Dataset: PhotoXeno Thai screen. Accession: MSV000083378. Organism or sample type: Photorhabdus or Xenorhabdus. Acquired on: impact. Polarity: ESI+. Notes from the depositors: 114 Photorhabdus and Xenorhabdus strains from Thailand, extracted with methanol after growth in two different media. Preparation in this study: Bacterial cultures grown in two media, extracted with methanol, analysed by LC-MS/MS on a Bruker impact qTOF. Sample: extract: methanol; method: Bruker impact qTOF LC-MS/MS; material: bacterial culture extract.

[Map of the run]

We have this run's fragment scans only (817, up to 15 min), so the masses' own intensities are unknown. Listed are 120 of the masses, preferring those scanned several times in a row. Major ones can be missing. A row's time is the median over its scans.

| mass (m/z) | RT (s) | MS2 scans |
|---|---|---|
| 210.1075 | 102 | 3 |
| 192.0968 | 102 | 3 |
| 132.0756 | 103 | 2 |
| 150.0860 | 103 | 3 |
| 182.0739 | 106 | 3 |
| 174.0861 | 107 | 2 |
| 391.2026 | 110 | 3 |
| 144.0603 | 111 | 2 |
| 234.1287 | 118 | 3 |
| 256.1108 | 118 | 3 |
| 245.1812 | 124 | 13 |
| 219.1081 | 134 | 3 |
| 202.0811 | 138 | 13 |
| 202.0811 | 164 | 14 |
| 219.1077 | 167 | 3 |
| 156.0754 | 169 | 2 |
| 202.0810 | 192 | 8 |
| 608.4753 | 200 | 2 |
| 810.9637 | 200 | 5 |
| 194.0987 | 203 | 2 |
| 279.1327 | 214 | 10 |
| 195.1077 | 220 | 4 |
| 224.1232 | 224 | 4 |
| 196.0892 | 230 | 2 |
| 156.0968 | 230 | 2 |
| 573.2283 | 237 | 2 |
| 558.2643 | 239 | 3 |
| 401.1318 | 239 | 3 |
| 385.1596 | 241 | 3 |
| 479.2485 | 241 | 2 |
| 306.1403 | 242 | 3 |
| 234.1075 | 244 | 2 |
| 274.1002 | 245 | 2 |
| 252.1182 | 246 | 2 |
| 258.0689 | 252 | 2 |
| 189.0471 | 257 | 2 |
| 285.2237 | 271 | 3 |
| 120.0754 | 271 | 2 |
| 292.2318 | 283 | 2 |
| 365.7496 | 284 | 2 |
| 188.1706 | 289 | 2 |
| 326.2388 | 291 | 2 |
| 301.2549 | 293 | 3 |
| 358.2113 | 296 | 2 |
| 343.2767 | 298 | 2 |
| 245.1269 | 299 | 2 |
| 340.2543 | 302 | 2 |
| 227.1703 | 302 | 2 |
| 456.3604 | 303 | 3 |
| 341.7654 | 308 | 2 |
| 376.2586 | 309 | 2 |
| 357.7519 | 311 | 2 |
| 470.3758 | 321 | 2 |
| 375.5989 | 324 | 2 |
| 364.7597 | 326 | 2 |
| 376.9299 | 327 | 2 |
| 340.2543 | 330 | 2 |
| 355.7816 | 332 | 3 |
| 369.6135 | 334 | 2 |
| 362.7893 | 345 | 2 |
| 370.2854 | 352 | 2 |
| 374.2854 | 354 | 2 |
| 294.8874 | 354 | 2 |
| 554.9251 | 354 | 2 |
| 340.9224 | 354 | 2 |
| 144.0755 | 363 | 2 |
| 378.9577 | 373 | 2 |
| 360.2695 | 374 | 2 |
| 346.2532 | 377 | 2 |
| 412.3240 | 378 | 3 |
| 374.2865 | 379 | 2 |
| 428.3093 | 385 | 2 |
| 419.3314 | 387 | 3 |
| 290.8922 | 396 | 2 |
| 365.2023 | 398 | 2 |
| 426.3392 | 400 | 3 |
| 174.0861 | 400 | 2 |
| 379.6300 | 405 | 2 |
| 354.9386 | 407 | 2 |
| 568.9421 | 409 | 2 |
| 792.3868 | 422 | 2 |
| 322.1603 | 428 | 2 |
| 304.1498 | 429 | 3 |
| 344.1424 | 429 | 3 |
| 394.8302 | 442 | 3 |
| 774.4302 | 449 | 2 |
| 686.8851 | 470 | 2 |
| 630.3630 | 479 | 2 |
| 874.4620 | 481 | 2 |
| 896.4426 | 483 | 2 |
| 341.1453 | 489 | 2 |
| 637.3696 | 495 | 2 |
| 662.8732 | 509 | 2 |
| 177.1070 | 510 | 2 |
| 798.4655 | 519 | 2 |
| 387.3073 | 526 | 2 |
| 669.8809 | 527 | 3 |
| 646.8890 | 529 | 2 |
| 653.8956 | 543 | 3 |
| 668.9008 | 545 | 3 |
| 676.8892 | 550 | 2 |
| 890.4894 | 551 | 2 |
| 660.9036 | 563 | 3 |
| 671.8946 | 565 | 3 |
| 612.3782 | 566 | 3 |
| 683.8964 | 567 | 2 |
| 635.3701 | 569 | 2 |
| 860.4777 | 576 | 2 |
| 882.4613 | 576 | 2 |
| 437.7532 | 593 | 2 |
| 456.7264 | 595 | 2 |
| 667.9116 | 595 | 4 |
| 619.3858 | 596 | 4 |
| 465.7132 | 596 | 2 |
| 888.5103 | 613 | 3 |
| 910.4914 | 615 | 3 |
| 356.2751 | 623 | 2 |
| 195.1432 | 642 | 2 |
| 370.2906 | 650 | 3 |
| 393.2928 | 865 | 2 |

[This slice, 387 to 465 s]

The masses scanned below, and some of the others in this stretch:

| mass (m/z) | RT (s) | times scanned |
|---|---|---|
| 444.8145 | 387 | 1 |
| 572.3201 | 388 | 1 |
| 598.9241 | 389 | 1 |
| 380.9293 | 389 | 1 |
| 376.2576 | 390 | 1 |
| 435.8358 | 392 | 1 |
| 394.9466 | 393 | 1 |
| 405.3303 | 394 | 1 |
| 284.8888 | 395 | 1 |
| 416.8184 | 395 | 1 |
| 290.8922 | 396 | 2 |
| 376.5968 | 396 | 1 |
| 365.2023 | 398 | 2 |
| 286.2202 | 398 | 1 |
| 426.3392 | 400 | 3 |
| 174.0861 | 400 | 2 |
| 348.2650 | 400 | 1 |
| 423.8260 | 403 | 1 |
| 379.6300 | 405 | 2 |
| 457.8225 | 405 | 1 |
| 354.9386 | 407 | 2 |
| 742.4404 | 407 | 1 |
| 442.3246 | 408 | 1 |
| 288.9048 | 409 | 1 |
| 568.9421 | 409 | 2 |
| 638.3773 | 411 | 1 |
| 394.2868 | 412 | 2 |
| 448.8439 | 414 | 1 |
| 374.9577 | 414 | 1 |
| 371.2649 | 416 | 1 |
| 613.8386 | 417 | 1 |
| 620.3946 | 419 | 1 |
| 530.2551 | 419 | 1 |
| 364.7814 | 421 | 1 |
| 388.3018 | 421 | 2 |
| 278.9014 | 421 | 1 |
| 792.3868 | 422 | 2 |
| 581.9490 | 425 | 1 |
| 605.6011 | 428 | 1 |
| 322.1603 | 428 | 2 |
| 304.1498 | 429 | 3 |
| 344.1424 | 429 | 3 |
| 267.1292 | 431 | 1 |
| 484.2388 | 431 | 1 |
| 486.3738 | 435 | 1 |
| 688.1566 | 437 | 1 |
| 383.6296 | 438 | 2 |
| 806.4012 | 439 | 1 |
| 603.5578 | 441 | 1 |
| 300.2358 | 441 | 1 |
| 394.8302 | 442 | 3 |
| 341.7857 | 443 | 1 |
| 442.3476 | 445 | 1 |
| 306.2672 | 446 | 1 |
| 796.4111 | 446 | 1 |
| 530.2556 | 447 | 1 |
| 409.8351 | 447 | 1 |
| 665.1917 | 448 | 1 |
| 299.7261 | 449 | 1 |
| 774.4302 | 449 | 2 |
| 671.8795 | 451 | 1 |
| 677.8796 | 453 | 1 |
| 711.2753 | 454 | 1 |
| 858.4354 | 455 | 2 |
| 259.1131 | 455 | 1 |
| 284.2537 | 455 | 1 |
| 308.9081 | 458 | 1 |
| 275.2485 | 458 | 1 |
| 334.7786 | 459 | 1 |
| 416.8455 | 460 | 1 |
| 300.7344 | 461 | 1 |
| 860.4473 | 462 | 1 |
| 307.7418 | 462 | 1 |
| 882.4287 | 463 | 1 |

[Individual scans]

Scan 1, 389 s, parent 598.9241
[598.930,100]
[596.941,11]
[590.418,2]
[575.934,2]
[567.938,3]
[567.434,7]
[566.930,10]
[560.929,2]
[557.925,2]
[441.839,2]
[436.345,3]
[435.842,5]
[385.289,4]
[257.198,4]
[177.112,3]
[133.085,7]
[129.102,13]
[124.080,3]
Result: No formula scored well. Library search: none.

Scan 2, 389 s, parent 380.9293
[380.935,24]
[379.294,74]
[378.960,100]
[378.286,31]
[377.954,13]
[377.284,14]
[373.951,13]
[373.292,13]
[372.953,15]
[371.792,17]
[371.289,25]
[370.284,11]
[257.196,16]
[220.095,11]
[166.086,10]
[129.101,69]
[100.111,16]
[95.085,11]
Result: By mass alone: 100.111 C6H14N+. No formula scored well. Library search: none.

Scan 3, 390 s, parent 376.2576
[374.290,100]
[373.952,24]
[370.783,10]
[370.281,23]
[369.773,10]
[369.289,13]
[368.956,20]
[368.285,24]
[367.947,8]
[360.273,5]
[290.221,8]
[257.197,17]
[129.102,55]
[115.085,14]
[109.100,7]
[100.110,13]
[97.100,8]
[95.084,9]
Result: By mass alone: 115.085 C5H11N2O+, 100.110 C6H14N+, 97.100 C7H13+. No formula scored well. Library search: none.

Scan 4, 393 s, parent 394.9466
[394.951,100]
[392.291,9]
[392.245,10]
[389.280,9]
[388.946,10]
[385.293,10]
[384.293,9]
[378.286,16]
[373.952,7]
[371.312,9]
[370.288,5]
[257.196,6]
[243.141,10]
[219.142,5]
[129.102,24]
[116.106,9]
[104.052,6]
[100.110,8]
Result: By mass alone: 100.110 C6H14N+. No formula scored well. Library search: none.

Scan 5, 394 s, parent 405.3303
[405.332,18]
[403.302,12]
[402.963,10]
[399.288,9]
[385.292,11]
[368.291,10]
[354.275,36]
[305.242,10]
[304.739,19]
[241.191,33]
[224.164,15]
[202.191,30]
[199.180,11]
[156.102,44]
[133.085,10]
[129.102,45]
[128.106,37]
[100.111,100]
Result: By mass alone: 100.111 C6H14N+. No formula scored well. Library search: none.

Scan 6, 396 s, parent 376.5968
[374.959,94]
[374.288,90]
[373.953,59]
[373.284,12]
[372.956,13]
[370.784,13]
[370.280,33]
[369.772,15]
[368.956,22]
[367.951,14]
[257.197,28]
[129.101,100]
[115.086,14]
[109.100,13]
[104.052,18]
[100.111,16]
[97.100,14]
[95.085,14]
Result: By mass alone: 115.086 C5H11N2O+, 100.111 C6H14N+, 97.100 C7H13+. No formula scored well. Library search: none.

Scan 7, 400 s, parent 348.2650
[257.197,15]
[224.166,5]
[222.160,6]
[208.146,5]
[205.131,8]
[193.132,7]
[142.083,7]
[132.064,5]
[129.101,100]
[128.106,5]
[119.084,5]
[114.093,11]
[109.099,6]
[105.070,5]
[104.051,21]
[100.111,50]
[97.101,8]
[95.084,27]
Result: By mass alone: 132.064 C5H10NO3+, 100.111 C6H14N+, 97.101 C7H13+. No formula scored well. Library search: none.

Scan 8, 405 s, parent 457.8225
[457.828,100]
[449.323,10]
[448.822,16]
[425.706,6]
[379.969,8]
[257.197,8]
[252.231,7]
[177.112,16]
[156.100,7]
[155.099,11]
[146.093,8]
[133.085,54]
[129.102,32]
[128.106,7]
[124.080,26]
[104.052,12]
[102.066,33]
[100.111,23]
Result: By mass alone: 100.111 C6H14N+. No formula scored well. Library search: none.

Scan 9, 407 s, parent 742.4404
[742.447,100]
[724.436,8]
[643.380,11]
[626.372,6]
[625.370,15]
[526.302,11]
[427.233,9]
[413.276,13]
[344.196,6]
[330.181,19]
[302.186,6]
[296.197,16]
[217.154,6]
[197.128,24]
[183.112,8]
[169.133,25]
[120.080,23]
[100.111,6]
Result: Likely formula C38H59N7O8 ([M+H]+, ion C38H60N7O8+). (p = 0.98). Class: Peptidomimetics.
Peaks: 100.111: C6H14N+ | 120.080: C8H10N+ | 169.133: C9H17N2O+ | 183.112: C9H15N2O2+ | 197.128: C10H17N2O2+ | 217.154: C10H21N2O3+ | 526.302: C28H40N5O5+ | 643.380: C33H51N6O7+ | 724.436: C38H58N7O7+ | 742.447: precursor
Structure candidates for C38H59N7O8 [M+H]+, most likely first: 0.14 CC(C)C(N)C(=O)NC1C(=O)NC(Cc2ccccc2)C(=O)N2CCCC2C(=O)NC(C(C)C)C(=O)NC(C(C)C)C(=O)NC(C(C)C)C(=O)OC1C (in silico) | 0.86 something else

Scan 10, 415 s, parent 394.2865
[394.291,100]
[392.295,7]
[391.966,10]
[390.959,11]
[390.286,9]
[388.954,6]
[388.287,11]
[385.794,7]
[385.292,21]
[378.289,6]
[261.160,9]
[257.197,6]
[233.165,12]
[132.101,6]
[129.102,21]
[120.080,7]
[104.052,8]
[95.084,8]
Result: No formula scored well. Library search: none.

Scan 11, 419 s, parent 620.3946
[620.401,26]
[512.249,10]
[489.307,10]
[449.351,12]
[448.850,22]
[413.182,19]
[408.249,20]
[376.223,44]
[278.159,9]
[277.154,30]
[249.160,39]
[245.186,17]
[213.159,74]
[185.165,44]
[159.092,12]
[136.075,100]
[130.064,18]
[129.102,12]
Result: Likely formula C32H53N5O7 ([M+H]+, ion C32H54N5O7+). (p = 0.97).
Peaks: 130.064: C9H8N+ | 136.075: C8H10NO+ | 159.092: C10H11N2+ | 185.165: C10H21N2O+ | 213.159: C11H21N2O2+ | 376.223: C20H30N3O4+ | 408.249: C21H34N3O5+ | 620.401: precursor

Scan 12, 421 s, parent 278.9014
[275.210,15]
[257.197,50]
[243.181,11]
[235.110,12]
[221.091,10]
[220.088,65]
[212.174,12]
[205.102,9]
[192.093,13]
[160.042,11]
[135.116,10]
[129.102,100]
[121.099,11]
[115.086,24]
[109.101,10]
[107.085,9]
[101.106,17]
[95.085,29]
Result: No formula scored well. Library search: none.

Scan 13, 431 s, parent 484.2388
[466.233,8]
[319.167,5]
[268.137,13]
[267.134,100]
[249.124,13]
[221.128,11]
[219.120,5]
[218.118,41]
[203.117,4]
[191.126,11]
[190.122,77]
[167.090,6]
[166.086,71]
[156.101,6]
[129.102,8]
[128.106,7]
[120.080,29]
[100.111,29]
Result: Likely formula C26H33N3O6 ([M+H]+, ion C26H34N3O6+). (p = 0.99).
Peaks: 100.111: C6H14N+ | 120.080: C8H10N+ | 128.106: C7H14NO+ | 156.101: C8H14NO2+ | 166.086: C9H12NO2+ | 190.122: C12H16NO+ | 203.117: C12H15N2O+ | 218.118: C13H16NO2+ | 221.128: C12H17N2O2+ | 319.167: C22H23O2+ | 466.233: C26H32N3O5+

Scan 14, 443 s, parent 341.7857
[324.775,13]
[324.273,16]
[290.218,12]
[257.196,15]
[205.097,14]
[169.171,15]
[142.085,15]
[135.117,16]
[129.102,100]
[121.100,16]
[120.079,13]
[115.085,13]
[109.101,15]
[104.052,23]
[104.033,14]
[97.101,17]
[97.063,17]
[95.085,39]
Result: By mass alone: 135.117 C10H15+, 115.085 C5H11N2O+, 104.033 C3H6NO3+, 97.101 C7H13+. No formula scored well. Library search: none.

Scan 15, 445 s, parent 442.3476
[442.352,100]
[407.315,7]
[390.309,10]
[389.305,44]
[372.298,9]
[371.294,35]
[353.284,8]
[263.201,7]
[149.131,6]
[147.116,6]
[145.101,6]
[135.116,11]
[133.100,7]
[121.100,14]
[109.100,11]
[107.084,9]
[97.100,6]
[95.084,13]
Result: Likely formula C25H44O5 ([M+NH4]+, ion C25H48NO5+). (p = 0.78).
Peaks: 95.084: C7H11+ | 97.100: C7H13+ | 107.084: C8H11+ | 109.100: C8H13+ | 121.100: C9H13+ | 133.100: C10H13+ | 135.116: C10H15+ | 145.101: C11H13+ | 147.116: C11H15+ | 149.131: C11H17+ | 353.284: C25H37O+ | 371.294: C25H39O2+ | 389.305: C25H41O3+ | 407.315: C25H43O4+ | 442.352: precursor

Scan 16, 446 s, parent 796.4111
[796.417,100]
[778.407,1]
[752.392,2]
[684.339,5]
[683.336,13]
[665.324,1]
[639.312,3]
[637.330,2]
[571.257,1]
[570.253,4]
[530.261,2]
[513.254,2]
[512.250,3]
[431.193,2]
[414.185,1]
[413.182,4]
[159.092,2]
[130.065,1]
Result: Ion formula probably C38H59N7NaO10+. This ion alone may not settle the call. (p = 0.68).
Peaks: 130.065: C9H8N+ | 159.092: C10H11N2+ | 778.407: C38H57N7NaO9+ | 796.417: precursor

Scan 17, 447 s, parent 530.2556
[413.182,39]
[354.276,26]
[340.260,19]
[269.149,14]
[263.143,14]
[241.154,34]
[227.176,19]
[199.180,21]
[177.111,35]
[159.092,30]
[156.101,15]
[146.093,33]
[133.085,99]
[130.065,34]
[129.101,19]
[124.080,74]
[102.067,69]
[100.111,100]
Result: By mass alone: 100.111 C6H14N+. No formula scored well. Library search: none.

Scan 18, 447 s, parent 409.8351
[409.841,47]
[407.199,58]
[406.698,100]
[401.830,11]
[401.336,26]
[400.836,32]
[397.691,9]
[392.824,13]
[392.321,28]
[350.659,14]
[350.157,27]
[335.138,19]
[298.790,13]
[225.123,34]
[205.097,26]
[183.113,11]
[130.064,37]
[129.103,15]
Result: No formula scored well. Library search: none.

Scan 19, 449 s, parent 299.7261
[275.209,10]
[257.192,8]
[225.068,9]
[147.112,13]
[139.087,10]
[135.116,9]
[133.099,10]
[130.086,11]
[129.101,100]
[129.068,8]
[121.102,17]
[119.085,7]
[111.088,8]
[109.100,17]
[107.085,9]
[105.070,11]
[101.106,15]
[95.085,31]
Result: No formula scored well. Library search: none.

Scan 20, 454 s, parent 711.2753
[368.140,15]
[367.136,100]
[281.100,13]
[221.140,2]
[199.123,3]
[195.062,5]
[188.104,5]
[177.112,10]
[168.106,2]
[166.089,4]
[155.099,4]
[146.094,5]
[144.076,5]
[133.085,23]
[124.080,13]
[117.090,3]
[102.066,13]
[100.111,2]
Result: Ion formula probably C32H48NaO16+. (p = 0.80).
Peaks: 133.085: C6H13O3+ | 177.112: C8H17O4+

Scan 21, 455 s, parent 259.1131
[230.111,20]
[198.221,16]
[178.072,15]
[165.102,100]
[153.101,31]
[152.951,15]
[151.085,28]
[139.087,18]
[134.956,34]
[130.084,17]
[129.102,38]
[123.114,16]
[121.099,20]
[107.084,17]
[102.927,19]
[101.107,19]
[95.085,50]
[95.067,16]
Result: By mass alone: 101.107 C5H13N2+. No formula scored well. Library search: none.

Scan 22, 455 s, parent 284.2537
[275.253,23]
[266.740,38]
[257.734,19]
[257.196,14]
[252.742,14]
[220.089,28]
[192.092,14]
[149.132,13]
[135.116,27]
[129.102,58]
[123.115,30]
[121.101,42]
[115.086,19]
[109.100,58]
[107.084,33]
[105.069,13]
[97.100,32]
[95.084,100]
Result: No formula scored well. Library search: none.

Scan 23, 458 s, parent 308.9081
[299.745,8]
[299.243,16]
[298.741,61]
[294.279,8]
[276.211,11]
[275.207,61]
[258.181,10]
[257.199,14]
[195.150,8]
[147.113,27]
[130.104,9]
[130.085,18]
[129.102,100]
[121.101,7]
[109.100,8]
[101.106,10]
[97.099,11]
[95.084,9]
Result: By mass alone: 101.106 C5H13N2+, 97.099 C7H13+. No formula scored well. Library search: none.

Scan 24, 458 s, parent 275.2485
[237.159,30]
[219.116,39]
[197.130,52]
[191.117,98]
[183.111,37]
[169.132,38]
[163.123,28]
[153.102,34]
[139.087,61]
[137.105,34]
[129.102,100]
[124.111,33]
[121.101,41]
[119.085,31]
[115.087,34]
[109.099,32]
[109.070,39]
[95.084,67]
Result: No formula scored well. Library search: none.

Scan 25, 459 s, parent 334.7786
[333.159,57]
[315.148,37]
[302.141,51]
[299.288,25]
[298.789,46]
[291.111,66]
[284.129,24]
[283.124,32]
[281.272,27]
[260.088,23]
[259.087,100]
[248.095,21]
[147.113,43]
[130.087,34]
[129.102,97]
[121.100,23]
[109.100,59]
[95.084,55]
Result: No formula scored well. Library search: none.

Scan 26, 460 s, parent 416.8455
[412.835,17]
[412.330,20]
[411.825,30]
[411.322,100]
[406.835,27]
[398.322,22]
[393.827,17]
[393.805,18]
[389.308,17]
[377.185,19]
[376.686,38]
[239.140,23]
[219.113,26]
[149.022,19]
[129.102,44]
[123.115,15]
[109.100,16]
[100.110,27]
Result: No formula scored well. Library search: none.

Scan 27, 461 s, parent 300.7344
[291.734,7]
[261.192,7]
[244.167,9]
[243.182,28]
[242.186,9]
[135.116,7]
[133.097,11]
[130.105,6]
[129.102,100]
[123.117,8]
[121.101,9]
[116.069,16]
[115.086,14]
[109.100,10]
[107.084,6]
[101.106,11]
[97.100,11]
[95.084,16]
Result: By mass alone: 97.100 C7H13+. No formula scored well. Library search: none.

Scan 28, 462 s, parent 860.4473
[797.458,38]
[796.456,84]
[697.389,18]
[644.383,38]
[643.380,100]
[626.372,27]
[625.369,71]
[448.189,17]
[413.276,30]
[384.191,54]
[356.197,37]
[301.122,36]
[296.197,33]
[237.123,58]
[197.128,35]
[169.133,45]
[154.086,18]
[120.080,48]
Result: Likely formula C42H65N7O10S ([M+H]+, ion C42H66N7O10S+). (p = 0.84).
Peaks: 120.080: C8H10N+ | 169.133: C9H17N2O+ | 197.128: C10H17N2O2+

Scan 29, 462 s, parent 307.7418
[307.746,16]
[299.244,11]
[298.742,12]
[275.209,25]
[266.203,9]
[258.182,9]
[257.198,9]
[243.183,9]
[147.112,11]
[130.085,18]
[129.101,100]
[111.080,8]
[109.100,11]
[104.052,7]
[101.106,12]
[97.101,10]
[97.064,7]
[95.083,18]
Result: By mass alone: 101.106 C5H13N2+, 97.101 C7H13+. No formula scored well. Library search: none.

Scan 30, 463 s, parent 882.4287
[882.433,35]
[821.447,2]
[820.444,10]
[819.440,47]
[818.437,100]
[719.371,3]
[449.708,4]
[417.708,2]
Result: Appears at about the same time as scan 28, and the two masses fit one molecule, C42H65N7O10S, as [M+H]+ there and [M+Na]+ here. The ion is then C42H65N7NaO10S+.

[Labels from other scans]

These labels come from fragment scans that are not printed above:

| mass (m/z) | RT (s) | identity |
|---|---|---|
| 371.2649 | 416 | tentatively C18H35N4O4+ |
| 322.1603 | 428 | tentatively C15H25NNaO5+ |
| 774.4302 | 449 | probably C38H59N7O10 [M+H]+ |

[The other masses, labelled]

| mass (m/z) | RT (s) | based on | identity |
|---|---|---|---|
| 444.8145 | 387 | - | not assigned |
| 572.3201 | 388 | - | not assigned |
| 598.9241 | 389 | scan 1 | not assigned |
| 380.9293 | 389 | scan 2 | not assigned |
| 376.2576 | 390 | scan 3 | not assigned |
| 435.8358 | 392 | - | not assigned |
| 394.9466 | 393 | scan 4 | not assigned |
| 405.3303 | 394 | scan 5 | not assigned |
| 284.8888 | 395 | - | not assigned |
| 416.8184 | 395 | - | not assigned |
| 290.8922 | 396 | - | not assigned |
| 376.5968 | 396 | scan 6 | not assigned |
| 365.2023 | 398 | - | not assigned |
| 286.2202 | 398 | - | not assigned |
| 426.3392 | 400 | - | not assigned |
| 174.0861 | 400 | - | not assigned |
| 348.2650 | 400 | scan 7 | not assigned |
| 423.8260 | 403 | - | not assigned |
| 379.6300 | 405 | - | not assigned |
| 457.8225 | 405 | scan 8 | not assigned |
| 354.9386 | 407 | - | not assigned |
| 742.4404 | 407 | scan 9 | probably C38H59N7O8 [M+H]+ |
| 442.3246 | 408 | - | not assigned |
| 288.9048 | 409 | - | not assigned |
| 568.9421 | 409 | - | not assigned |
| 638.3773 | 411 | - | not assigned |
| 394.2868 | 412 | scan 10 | not assigned |
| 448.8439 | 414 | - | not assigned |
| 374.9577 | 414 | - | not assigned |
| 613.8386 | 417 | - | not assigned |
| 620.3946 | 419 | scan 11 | probably C32H53N5O7 [M+H]+ |
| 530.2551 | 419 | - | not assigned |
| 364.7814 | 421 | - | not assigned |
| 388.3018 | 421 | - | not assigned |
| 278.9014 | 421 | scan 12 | not assigned |
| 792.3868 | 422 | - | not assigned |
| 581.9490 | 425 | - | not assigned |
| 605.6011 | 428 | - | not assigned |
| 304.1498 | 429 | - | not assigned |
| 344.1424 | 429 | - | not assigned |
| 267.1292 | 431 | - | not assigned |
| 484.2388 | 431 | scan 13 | probably C26H33N3O6 [M+H]+ |
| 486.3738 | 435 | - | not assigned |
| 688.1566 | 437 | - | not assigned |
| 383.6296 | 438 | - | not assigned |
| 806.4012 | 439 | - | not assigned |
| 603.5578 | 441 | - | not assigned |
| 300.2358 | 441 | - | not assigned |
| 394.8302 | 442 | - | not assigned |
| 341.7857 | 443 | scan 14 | not assigned |
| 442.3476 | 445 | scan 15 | probably C25H44O5 [M+NH4]+ |
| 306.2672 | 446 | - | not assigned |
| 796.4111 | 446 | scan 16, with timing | probably [M+Na]+ of the molecule that gives 774.4302 (C38H59N7O10) |
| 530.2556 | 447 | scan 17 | not assigned |
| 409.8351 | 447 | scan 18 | not assigned |
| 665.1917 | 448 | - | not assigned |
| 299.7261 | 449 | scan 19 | not assigned |
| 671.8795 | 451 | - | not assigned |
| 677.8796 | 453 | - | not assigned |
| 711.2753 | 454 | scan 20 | tentatively C32H48NaO16+ |
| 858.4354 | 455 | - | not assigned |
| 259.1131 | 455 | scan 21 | not assigned |
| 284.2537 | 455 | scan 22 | not assigned |
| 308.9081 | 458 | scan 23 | not assigned |
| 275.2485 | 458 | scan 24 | not assigned |
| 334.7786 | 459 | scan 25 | not assigned |
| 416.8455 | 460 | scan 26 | not assigned |
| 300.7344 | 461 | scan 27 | not assigned |
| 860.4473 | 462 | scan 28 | probably C42H65N7O10S [M+H]+ |
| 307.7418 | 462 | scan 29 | not assigned |
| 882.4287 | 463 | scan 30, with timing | probably [M+Na]+ of the molecule that gives 860.4473 (C42H65N7O10S) |

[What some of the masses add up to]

- At 449 s, 2 masses probably come from one molecule, C38H59N7O10: 774.4302 [M+H]+ and 796.4111 [M+Na]+.
- At 462 s, 2 masses probably come from one molecule, C42H65N7O10S: 860.4473 [M+H]+ and 882.4287 [M+Na]+.